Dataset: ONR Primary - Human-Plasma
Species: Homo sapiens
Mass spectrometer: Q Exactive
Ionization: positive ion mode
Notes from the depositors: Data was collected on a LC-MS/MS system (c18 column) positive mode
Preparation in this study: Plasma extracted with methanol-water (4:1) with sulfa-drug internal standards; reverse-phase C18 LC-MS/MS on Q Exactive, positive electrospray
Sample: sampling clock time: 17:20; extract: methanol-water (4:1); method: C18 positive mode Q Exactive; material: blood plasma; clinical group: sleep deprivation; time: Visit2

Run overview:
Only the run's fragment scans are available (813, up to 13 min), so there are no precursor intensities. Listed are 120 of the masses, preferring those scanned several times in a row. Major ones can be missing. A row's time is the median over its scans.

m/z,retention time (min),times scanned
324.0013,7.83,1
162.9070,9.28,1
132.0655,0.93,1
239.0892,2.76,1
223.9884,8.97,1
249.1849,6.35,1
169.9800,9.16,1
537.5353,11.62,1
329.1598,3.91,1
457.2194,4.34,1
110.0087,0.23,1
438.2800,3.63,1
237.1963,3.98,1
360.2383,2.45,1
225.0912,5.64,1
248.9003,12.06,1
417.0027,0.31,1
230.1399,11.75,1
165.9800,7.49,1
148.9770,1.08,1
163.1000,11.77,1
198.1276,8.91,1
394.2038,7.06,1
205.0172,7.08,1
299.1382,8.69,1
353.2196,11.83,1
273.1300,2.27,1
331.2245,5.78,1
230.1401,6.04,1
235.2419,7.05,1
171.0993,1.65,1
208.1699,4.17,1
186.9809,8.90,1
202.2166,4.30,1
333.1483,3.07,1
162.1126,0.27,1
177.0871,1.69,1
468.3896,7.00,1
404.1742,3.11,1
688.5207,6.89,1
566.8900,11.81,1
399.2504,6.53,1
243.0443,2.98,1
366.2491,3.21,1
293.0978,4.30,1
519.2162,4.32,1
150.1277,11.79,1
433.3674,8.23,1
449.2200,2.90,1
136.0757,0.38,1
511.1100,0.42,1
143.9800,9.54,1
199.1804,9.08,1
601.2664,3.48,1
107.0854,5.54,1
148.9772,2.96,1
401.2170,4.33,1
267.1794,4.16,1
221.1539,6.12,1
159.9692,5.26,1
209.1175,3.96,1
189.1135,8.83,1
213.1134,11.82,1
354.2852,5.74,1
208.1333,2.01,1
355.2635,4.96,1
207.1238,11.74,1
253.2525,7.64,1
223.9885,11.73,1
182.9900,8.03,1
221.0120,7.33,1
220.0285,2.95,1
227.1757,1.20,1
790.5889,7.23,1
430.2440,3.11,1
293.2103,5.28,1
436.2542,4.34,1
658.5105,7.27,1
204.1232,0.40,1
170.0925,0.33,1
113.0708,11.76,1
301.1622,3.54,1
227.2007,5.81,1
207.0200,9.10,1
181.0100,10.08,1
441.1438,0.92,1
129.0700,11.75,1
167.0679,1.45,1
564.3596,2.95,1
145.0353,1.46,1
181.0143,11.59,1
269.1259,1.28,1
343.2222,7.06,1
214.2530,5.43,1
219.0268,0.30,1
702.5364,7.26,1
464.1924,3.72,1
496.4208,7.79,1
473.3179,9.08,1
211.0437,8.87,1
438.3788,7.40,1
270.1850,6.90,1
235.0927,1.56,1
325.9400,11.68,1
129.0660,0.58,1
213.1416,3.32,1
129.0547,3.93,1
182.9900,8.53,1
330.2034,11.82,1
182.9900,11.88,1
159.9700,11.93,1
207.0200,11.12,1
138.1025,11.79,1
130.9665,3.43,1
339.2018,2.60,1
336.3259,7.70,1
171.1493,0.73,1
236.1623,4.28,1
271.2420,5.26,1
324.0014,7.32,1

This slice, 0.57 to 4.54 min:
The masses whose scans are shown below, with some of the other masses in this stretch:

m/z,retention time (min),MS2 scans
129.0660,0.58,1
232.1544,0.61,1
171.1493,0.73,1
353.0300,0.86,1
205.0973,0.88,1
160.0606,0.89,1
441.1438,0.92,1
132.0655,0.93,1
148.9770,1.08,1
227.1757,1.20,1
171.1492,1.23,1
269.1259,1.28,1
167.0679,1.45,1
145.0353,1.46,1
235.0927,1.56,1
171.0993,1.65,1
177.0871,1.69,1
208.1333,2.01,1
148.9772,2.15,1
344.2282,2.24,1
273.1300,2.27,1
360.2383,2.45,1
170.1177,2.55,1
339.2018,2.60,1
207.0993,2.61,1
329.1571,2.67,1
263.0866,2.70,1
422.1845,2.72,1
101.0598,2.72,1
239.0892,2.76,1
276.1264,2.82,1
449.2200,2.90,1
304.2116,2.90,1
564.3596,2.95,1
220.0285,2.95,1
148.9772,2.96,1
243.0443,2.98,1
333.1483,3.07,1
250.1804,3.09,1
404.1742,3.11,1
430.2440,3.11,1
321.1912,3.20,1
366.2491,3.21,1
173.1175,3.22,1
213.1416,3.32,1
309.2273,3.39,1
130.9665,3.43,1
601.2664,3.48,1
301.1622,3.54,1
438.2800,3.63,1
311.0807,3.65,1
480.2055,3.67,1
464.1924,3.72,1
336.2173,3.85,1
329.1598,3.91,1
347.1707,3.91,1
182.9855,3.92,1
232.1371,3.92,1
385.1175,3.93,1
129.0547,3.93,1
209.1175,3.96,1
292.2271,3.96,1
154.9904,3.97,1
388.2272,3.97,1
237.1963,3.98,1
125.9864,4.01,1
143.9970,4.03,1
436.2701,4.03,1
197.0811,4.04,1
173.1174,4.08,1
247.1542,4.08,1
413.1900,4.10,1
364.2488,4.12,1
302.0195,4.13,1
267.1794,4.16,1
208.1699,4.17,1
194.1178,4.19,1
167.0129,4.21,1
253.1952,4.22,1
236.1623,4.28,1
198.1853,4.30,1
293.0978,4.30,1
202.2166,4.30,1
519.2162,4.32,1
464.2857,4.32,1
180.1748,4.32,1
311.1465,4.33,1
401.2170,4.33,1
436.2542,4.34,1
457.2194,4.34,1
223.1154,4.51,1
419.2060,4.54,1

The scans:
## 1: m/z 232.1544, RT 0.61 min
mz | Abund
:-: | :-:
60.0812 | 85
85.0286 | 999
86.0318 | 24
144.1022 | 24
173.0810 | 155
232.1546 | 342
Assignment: C11H21NO4, seen as [M+H]+: CAR 4:0.
Peaks:
232.1546 C11H22NO4+ (precursor)
173.0810 C8H13O4+ (loss of C3H9N)
144.1022 C7H14NO2+ (loss of C4H8O2)
85.0286 C4H5O2+ (loss of C7H17NO2)
60.0812 C3H10N+ (loss of C8H12O4)

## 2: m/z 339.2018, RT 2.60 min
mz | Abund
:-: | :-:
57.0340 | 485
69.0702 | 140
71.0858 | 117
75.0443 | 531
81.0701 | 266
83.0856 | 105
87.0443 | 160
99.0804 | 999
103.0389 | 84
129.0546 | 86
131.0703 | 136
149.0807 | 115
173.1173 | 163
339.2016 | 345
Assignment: Level 4: C15H30O8 | [M+H]+.
Peaks:
339.2016 C15H31O8+ (precursor)
173.1173 C9H17O3+ (loss of C6H14O5)
149.0807 C6H13O4+ (loss of C9H18O4)
131.0703 C6H11O3+
129.0546 C6H9O3+
103.0389 C4H7O3+
99.0804 C6H11O+
87.0443 C4H7O2+
83.0856 C6H11+
81.0701 C6H9+
75.0443 C3H7O2+
71.0858 C5H11+
69.0702 C5H9+
57.0340 C3H5O+

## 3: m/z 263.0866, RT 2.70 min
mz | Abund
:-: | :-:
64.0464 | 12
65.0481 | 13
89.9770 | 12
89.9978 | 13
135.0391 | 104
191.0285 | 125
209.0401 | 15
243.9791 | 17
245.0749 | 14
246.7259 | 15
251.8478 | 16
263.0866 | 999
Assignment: Precursor loses H2O to 245.0749. Candidate ion formulas, none certain: C11H20O3PS+, score 0.24. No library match.

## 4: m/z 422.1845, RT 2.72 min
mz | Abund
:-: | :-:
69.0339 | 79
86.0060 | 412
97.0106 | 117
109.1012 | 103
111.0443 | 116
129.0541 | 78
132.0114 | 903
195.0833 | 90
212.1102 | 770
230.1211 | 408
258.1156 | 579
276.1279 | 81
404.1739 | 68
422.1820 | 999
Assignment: Level 4: C18H32NO8S+.
Peaks:
422.1820 C18H32NO8S+ (precursor)
404.1739 C18H30NO7S+ (loss of H2O)
258.1156 C12H20NO3S+ (loss of C6H12O5)
230.1211 C11H20NO2S+ (loss of C7H12O6)
212.1102 C11H18NOS+
195.0833 C11H15OS+
132.0114 C4H6NO2S+
129.0541 C6H9O3+
111.0443 C6H7O2+
109.1012 C8H13+
97.0106 C5H5S+
86.0060 C3H4NS+
69.0339 C4H5O+

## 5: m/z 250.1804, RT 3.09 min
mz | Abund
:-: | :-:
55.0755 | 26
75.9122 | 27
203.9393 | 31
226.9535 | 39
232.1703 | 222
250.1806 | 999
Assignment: Ion formula C15H24NO2+; adduct and structure open.
Peaks:
250.1806 C15H24NO2+ (precursor)
232.1703 C15H22NO+ (loss of H2O)

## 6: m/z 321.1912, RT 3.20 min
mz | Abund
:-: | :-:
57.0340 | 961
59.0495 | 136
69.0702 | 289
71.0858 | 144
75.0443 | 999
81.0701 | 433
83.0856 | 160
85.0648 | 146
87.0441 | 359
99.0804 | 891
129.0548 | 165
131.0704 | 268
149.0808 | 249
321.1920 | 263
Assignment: C15H29O7+; most likely C15H28O7 as [M+H]+. No structure assigned.
Peaks:
321.1920 C15H29O7+ (precursor)
149.0808 C6H13O4+ (loss of C9H16O3)
131.0704 C6H11O3+ (loss of C9H18O4)
129.0548 C6H9O3+ (loss of C9H20O4)
99.0804 C6H11O+
87.0441 C4H7O2+
85.0648 C5H9O+
83.0856 C6H11+
81.0701 C6H9+
75.0443 C3H7O2+
71.0858 C5H11+
69.0702 C5H9+
59.0495 C3H7O+
57.0340 C3H5O+

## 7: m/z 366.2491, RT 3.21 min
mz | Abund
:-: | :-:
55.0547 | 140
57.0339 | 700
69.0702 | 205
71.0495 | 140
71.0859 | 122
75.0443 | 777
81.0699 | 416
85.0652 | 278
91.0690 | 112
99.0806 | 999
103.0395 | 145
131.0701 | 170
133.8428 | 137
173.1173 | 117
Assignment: C17H36NO7+ fits the precursor's mass; [M+NH4]+ of C17H32O7. Structure not assigned.
Peaks:
173.1173 C9H17O3+ (loss of C8H19NO4)
131.0701 C6H11O3+
103.0395 C4H7O3+
99.0806 C6H11O+
85.0652 C5H9O+
81.0699 C6H9+
75.0443 C3H7O2+
71.0859 C5H11+
71.0495 C4H7O+
69.0702 C5H9+
57.0339 C3H5O+
55.0547 C4H7+

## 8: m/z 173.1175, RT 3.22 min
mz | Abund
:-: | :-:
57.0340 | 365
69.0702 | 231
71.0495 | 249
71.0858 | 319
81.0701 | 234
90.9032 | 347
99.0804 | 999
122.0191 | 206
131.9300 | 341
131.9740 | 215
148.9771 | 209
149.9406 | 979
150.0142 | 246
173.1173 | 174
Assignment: Best ion formula, uncertain: C9H17O3+.

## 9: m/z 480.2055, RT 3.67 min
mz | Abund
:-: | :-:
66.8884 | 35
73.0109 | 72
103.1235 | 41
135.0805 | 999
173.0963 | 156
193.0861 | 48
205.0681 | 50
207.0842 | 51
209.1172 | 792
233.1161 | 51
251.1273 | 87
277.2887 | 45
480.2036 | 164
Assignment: Small ions: 135.0805 C9H11O+. Candidate ion formulas, none certain: C24H34NO7S+, score 0.38. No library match.

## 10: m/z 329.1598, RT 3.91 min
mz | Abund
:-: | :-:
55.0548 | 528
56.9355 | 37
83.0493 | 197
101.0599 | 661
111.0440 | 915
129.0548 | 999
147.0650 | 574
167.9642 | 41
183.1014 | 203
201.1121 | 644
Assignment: Ion formula C16H25O7+; adduct and structure open.
Peaks:
201.1121 C10H17O4+ (loss of C6H8O3)
183.1014 C10H15O3+ (loss of C6H10O4)
147.0650 C6H11O4+ (loss of C10H14O3)
129.0548 C6H9O3+
111.0440 C6H7O2+
101.0599 C5H9O2+
83.0493 C5H7O+
55.0548 C4H7+
Ranked candidates for C16H26O8 [M+H-H2O]+:
6-[4-(5-carboxypentanoyloxy)butoxy]-6-oxohexanoic acid, O=C(O)CCCCC(=O)OCCCCOC(=O)CCCCC(=O)O: 0.31
6-[3-(5-carboxypentanoyloxy)butoxy]-6-oxohexanoic acid, CC(CCOC(=O)CCCCC(=O)O)OC(=O)CCCCC(=O)O: 0.12
CC(COC(=O)CCCCC(=O)O)COC(=O)CCCCC(=O)O: 0.12
other: 0.45

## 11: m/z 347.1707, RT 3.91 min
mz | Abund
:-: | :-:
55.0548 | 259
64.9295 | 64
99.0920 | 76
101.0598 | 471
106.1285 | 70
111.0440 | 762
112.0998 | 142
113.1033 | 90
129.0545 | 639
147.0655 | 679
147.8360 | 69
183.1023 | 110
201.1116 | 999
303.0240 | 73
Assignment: C16H27O8+; most likely C16H26O8 as [M+H]+. No structure assigned.
Peaks:
201.1116 C10H17O4+ (loss of C6H10O4)
183.1023 C10H15O3+ (loss of C6H12O5)
147.0655 C6H11O4+
129.0545 C6H9O3+
111.0440 C6H7O2+
101.0598 C5H9O2+
55.0548 C4H7+
Ranked candidates for C16H26O8 [M+H]+:
6-[4-(5-carboxypentanoyloxy)butoxy]-6-oxohexanoic acid, O=C(O)CCCCC(=O)OCCCCOC(=O)CCCCC(=O)O: 0.46
6-[3-(5-carboxypentanoyloxy)butoxy]-6-oxohexanoic acid, CC(CCOC(=O)CCCCC(=O)O)OC(=O)CCCCC(=O)O: 0.15
CC(COC(=O)CCCCC(=O)O)COC(=O)CCCCC(=O)O: 0.05
other: 0.34

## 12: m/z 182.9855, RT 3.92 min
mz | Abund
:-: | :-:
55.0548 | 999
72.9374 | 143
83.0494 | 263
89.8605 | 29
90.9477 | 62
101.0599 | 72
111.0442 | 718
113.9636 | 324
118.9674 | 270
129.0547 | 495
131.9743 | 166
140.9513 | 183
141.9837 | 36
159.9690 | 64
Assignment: Reads as inorganic or metal-containing ion. A better scan would help confirm this.

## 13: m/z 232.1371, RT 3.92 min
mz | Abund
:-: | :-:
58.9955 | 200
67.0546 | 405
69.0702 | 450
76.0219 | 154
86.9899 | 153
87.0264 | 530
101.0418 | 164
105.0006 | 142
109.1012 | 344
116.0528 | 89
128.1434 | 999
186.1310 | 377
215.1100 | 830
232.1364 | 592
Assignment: [M+H]+ of C11H21NO2S, probably 2-heptyl-1,3-thiazolidine-4-carboxylic acid, CCCCCCCC1NC(C(=O)O)CS1. Class: Carboxylic acids and derivatives.
Peaks:
232.1364 C11H22NO2S+ (precursor)
215.1100 C11H19O2S+ (loss of NH3)
186.1310 C10H20NS+ (loss of CH2O2)
128.1434 C8H18N+ (loss of C3H4O2S)
116.0528 C5H10NS+ (loss of C6H12O2)
109.1012 C8H13+ (loss of C3H9NO2S)
105.0006 C3H5O2S+ (loss of C8H17N)
101.0418 C5H9S+ (loss of C6H13NO2)
87.0264 C4H7S+ (loss of C7H15NO2)
86.9899 C3H3OS+ (loss of C8H19NO)
76.0219 C2H6NS+ (loss of C9H16O2)
69.0702 C5H9+ (loss of C6H13NO2S)
67.0546 C5H7+ (loss of C6H15NO2S)
58.9955 C2H3S+ (loss of C9H19NO2)
Ranked candidates for C11H21NO2S [M+H]+:
2-heptyl-1,3-thiazolidine-4-carboxylic acid, CCCCCCCC1NC(C(=O)O)CS1: 0.71
2-heptan-3-yl-1,3-thiazolidine-4-carboxylic acid, CCCCC(CC)C1NC(C(=O)O)CS1: 0.03
other: 0.26

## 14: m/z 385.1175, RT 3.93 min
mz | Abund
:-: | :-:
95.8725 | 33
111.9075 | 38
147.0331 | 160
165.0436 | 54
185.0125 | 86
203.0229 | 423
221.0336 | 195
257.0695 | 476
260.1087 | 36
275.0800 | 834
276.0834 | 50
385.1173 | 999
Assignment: Reads as metal adduct ion.

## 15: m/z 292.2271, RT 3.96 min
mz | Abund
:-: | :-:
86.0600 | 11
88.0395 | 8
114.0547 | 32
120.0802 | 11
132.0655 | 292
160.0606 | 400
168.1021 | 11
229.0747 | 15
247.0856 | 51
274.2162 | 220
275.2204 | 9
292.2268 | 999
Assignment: Best ion formula, uncertain: C18H30NO2+.

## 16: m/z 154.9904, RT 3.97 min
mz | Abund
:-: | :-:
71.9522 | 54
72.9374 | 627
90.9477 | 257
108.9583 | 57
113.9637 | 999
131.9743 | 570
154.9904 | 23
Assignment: Reads as inorganic or metal-containing ion.

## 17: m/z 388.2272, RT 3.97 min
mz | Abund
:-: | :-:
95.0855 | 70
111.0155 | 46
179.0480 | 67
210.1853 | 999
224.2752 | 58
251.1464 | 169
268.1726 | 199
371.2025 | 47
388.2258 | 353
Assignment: Candidate ion formulas, none certain: C18H34N3O4S+, score 0.52. If right, neutral C18H33N3O4S, [M+H]+. Assuming C18H34N3O4S+: fragments: 268.1726 C15H26NOS+, 251.1464 C15H23OS+, 210.1853 C13H24NO+, 179.0480 C5H11N2O3S+, 95.0855 C7H11+. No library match.

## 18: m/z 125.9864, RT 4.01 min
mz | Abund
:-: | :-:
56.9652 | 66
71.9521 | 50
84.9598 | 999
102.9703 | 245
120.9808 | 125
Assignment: Probably not a sample metabolite as such: calcium adduct ion, CaC3H4NO2+.

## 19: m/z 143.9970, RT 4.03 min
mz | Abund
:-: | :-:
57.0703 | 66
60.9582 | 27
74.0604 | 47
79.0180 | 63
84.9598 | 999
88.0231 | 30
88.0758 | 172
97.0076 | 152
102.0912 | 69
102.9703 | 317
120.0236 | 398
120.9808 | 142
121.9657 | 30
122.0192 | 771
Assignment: Small ions: 79.0180 C5H3O+. Formula: undetermined. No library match.

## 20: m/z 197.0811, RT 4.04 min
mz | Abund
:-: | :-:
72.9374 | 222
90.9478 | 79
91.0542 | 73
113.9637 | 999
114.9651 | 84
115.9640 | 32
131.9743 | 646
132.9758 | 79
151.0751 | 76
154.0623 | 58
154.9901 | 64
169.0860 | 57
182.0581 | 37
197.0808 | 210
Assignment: C10H13O4+; most likely C10H12O4 as [M+H]+. No structure assigned. Some main peaks are unassigned, so the spectrum may be mixed.

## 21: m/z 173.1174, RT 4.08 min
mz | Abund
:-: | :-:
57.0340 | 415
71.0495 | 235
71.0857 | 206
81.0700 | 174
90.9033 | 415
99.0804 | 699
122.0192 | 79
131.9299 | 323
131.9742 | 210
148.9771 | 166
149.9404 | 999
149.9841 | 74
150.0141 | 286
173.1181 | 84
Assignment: Best ion formula, uncertain: C9H17O3+. Some main peaks are unassigned, so the spectrum may be mixed.

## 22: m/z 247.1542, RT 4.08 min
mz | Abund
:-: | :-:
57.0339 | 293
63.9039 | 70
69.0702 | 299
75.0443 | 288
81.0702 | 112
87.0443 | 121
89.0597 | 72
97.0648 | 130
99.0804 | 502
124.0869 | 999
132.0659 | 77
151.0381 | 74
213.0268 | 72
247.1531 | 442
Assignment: C12H23O5+; most likely C12H22O5 as [M+H]+. No structure assigned.
Peaks:
247.1531 C12H23O5+ (precursor)
99.0804 C6H11O+ (loss of C6H12O4)
97.0648 C6H9O+ (loss of C6H14O4)
89.0597 C4H9O2+ (loss of C8H14O3)
87.0443 C4H7O2+ (loss of C8H16O3)
81.0702 C6H9+ (loss of C6H14O5)
75.0443 C3H7O2+ (loss of C9H16O3)
69.0702 C5H9+ (loss of C7H14O5)
57.0339 C3H5O+ (loss of C9H18O4)
Ranked candidates for C12H22O5 [M+H]+:
CC(COCC1CO1)OCC(C)OCC1CO1: 0.13
CC(COCC(C)OCC1CO1)OCC1CO1: 0.12
2,2-bis(oxiran-2-ylmethoxymethyl)butan-1-ol, CCC(CO)(COCC1CO1)COCC1CO1: 0.08
1,6-bis(oxiran-2-ylmethoxy)hexan-1-ol, OC(CCCCCOCC1CO1)OCC1CO1: 0.03
other: 0.64

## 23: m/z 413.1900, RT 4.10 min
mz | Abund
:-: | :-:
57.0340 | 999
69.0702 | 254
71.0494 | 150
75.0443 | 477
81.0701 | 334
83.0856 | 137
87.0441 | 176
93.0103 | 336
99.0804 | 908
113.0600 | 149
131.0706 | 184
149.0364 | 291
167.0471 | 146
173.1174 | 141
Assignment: Small ions: 173.1174 C9H17O3+, 131.0706 C6H11O3+, 113.0600 C6H9O2+, 99.0804 C6H11O+, 87.0441 C4H7O2+, 83.0856 C6H11+, 81.0701 C6H9+, 75.0443 C3H7O2+, 71.0494 C4H7O+, 69.0702 C5H9+, 57.0340 C3H5O+. Formula: undetermined. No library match.

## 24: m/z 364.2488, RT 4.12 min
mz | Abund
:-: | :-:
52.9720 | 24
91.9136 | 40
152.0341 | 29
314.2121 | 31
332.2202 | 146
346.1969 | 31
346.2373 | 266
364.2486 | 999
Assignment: Ion formula C21H34NO4+; adduct and structure open. A better scan would help confirm this.
Peaks:
364.2486 C21H34NO4+ (precursor)
346.2373 C21H32NO3+ (loss of H2O)
314.2121 C20H28NO2+
152.0341 C7H6NO3+
Ranked candidates for C21H33NO4 [M+H]+:
Cardiopetalidine, CCN1CC2(C)CCC(O)C34C5CC6CCC(O)(C5C6O)C(O)(CC23)C14: 0.11
COc1cc2c(cc1OCCCO)CCN1CC(CC(C)C)C(O)CC21: 0.05
CCN1CC2(C)CCC(O)C34C1C(CC23)C1(O)CC2(OC)CC4C21CO: 0.05
CCN1CC2(C)CCC(O)C34C5CC6C(O)CC(O)(C(CC23)C14)C5C6O: 0.04
other: 0.75

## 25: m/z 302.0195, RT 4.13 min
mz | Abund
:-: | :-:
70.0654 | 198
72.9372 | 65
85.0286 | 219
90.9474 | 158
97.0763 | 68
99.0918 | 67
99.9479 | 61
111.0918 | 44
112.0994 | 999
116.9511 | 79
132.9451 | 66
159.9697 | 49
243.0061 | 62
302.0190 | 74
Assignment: Small ions: 99.0918 C5H11N2+, 97.0763 C5H9N2+, 85.0286 C4H5O2+, 70.0654 C4H8N+. Possible markers: 70.0654 (proline immonium). Formula: undetermined. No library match.

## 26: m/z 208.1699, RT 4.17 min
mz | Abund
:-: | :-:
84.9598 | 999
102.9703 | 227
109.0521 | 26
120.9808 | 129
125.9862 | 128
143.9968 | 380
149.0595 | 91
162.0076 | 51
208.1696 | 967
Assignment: Best ion formula, uncertain: C13H22NO+. A better scan would help confirm this. Some main peaks are unassigned, so the spectrum may be mixed.

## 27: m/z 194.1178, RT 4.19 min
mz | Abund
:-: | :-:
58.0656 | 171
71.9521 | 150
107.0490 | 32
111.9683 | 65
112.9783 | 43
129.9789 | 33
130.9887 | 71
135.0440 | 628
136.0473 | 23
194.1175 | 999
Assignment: C11H16NO2+; most likely C11H16NO2 as [M]+. No structure assigned.
Peaks:
194.1175 C11H16NO2+ (precursor)
135.0440 C8H7O2+ (loss of C3H9N)
107.0490 C7H7O+ (loss of C4H9NO)
58.0656 C3H8N+ (loss of C8H8O2)
Ranked candidates for C11H16NO2 [M]+:
(4-carboxyphenyl)methyl-trimethylazanium, C[N+](C)(C)Cc1ccc(C(=O)O)cc1: 0.48
(3-carboxyphenyl)methyl-trimethylazanium, C[N+](C)(C)Cc1cccc(C(=O)O)c1: 0.03
other: 0.49

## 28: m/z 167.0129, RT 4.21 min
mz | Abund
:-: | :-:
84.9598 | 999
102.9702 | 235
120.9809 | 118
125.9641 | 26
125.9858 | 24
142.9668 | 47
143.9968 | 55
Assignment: Reads as inorganic or metal-containing ion.

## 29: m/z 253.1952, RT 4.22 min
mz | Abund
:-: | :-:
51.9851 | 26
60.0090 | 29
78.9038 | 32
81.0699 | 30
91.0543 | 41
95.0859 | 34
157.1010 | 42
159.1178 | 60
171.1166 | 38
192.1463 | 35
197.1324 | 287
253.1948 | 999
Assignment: Best ion formula, uncertain: C19H25+.
Peaks:
253.1948 C19H25+ (precursor)
197.1324 C15H17+ (loss of C4H8)
171.1166 C13H15+ (loss of C6H10)
159.1178 C12H15+ (loss of C7H10)
157.1010 C12H13+ (loss of C7H12)
95.0859 C7H11+ (loss of C12H14)
91.0543 C7H7+ (loss of C12H18)
81.0699 C6H9+ (loss of C13H16)

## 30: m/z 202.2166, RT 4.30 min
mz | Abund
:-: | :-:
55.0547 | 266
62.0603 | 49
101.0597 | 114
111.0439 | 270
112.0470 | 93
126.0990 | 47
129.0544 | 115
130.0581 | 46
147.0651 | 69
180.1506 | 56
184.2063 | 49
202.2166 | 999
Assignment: Best ion formula, uncertain: C12H28NO+.

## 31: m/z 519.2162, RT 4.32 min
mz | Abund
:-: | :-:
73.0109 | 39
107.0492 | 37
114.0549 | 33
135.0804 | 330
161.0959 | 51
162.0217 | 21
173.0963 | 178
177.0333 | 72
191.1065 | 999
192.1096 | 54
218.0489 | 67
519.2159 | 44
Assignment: Small ions: 135.0804 C9H11O+. Candidate ion formulas, none certain: C26H35N2O7S+, score 0.35. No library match.

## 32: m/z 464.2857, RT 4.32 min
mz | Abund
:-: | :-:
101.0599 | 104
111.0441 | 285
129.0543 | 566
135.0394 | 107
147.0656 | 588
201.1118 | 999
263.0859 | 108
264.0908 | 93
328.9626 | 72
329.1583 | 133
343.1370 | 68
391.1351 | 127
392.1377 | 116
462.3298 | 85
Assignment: Best ion formula, uncertain: C22H42NO9+. The call may need more than this one scan.
Peaks:
201.1118 C10H17O4+
147.0656 C6H11O4+
129.0543 C6H9O3+
111.0441 C6H7O2+
101.0599 C5H9O2+

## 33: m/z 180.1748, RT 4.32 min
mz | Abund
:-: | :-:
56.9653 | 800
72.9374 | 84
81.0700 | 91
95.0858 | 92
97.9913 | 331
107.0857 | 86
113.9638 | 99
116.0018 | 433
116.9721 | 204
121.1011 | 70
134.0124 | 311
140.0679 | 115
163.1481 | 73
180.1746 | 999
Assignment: Ion formula C12H22N+; adduct and structure open. Another ion of the same compound would help confirm this. Some main peaks are unassigned, so the spectrum may be mixed.

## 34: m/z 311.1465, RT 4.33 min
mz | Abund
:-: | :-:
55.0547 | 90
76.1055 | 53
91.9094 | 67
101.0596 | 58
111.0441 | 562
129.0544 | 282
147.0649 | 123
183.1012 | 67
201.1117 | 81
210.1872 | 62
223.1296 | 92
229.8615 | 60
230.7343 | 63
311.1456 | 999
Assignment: Best ion formula, uncertain: C14H24NaO6+. A better scan would help confirm this.
Peaks:
311.1456 C14H24NaO6+ (precursor)
223.1296 C11H20NaO3+ (loss of C3H4O3)
201.1117 C10H17O4+ (loss of C4H7NaO2)
183.1012 C10H15O3+ (loss of C4H9NaO3)
147.0649 C6H11O4+ (loss of C8H13NaO2)
129.0544 C6H9O3+ (loss of C8H15NaO3)
111.0441 C6H7O2+
101.0596 C5H9O2+
55.0547 C4H7+

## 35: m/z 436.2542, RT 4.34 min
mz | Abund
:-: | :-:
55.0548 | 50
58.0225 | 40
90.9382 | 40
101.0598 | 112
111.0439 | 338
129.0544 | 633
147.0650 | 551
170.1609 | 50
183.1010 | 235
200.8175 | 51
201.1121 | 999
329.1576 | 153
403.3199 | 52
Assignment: [M+NH4]+ of C20H34O9, probably (AA-BD)2 linear, O=C(O)CCCCC(=O)OCCCCOC(=O)CCCCC(=O)OCCCCO.
Peaks:
201.1121 C10H17O4+
183.1010 C10H15O3+
147.0650 C6H11O4+
129.0544 C6H9O3+
111.0439 C6H7O2+
101.0598 C5H9O2+
55.0548 C4H7+
Ranked candidates for C20H34O9 [M+NH4]+:
(AA-BD)2 linear, O=C(O)CCCCC(=O)OCCCCOC(=O)CCCCC(=O)OCCCCO: 0.81
other: 0.19

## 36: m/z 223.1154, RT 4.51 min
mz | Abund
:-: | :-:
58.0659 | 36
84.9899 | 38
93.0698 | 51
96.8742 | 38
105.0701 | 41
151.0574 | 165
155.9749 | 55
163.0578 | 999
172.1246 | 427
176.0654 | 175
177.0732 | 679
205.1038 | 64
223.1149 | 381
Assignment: C13H19OS+; most likely C13H18OS as [M+H]+. No structure assigned.
Peaks:
223.1149 C13H19OS+ (precursor)
205.1038 C13H17S+ (loss of H2O)
177.0732 C11H13S+ (loss of C2H6O)
176.0654 C11H12S+•
172.1246 C13H16+•
163.0578 C10H11S+ (loss of C3H8O)
151.0574 C9H11S+ (loss of C4H8O)
105.0701 C8H9+ (loss of C5H10OS)
93.0698 C7H9+ (loss of C6H10OS)

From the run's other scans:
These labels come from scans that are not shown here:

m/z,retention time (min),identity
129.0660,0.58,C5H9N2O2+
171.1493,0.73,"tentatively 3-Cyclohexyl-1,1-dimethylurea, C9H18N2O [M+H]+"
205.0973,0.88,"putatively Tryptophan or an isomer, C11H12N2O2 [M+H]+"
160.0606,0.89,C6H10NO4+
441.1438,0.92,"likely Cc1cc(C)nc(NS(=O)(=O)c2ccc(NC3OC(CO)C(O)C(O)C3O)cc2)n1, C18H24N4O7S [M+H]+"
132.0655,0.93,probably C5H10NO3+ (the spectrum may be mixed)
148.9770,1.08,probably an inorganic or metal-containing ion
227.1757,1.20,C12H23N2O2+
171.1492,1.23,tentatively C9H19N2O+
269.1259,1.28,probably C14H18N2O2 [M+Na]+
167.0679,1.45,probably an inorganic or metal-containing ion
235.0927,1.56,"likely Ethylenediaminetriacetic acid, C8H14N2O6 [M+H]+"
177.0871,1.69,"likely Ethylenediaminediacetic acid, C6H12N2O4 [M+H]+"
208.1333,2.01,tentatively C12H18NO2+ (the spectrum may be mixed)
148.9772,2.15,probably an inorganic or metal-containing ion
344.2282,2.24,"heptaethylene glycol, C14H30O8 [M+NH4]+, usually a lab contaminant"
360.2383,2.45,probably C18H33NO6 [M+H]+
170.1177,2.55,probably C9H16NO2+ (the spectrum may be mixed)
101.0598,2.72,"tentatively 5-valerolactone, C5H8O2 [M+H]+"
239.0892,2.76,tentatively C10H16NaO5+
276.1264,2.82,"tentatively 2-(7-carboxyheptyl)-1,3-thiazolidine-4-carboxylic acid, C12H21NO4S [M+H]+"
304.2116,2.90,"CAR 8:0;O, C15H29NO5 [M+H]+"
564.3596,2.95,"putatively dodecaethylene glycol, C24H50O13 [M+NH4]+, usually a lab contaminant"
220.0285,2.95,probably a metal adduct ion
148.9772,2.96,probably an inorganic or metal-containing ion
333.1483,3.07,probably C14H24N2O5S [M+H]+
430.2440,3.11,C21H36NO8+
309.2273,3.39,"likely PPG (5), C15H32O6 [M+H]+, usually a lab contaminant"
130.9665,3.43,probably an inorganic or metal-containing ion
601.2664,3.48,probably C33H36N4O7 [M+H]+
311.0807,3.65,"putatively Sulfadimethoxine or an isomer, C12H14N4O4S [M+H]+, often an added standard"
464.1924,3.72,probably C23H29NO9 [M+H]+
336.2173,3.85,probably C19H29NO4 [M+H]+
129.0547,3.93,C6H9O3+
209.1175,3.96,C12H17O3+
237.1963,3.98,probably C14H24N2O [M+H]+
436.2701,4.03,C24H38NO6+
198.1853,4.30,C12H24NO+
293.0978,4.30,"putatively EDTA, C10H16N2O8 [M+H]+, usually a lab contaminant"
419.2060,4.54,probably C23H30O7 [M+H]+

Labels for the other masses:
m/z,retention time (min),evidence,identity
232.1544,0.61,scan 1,"putatively CAR 4:0, C11H21NO4 [M+H]+"
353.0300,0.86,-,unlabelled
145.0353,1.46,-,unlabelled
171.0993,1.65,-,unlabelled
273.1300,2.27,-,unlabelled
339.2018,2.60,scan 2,probably C15H30O8 [M+H]+
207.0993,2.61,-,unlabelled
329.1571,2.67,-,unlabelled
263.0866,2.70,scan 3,unlabelled
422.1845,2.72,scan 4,C18H32NO8S+
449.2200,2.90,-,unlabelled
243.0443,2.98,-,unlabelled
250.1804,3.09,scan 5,C15H24NO2+
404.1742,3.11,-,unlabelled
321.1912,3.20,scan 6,probably C15H28O7 [M+H]+
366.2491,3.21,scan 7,probably C17H32O7 [M+NH4]+
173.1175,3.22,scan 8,tentatively C9H17O3+
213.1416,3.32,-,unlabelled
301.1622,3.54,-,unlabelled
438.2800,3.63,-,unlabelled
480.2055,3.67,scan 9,unlabelled
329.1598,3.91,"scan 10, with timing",probably [M+H-H2O]+ of the molecule that gives 347.1707 (C16H26O8)
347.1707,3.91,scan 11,probably C16H26O8 [M+H]+
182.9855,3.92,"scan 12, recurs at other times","probably an inorganic or metal-containing ion (perhaps background, or a peak's tail)"
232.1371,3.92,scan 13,"likely 2-heptyl-1,3-thiazolidine-4-carboxylic acid, C11H21NO2S [M+H]+"
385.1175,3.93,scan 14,probably a metal adduct ion
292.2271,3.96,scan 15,tentatively C18H30NO2+
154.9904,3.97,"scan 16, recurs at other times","probably an inorganic or metal-containing ion (perhaps background, or a peak's tail)"
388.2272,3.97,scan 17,unlabelled
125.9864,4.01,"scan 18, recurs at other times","probably a calcium adduct ion (perhaps background, or a peak's tail)"
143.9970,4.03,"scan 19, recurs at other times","unlabelled (perhaps background, or a peak's tail)"
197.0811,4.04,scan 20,probably C10H12O4 [M+H]+ (the spectrum may be mixed)
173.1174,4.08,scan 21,tentatively C9H17O3+ (the spectrum may be mixed)
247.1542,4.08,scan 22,probably C12H22O5 [M+H]+
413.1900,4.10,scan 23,unlabelled
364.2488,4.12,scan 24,probably C21H34NO4+
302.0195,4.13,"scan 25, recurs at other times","unlabelled (perhaps background, or a peak's tail)"
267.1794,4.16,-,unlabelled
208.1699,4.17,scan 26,tentatively C13H22NO+ (the spectrum may be mixed)
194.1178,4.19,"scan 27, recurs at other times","probably C11H16NO2 [M]+ (perhaps background, or a peak's tail)"
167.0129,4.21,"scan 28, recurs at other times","probably an inorganic or metal-containing ion (perhaps background, or a peak's tail)"
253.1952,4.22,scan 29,tentatively C19H25+
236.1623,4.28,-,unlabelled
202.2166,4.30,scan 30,tentatively C12H28NO+
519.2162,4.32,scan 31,unlabelled
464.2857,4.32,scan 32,tentatively C22H42NO9+
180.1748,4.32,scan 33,probably C12H22N+ (the spectrum may be mixed)
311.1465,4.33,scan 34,tentatively C14H24NaO6+
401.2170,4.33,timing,"probably [M+H-H2O]+ of the molecule that gives 436.2542 (likely (AA-BD)2 linear), usually a lab contaminant"
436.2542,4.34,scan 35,"likely (AA-BD)2 linear, C20H34O9 [M+NH4]+, usually a lab contaminant"
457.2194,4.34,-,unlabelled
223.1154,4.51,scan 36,probably C13H18OS [M+H]+

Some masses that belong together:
- At 3.91 min, 2 masses probably come from one molecule, C16H26O8: 347.1707 [M+H]+ and 329.1598 [M+H-H2O]+.
- At 4.34 min, 2 masses probably come from one molecule, likely (AA-BD)2 linear (C20H34O9), usually a lab contaminant: 436.2542 [M+NH4]+ and 401.2170 [M+H-H2O]+.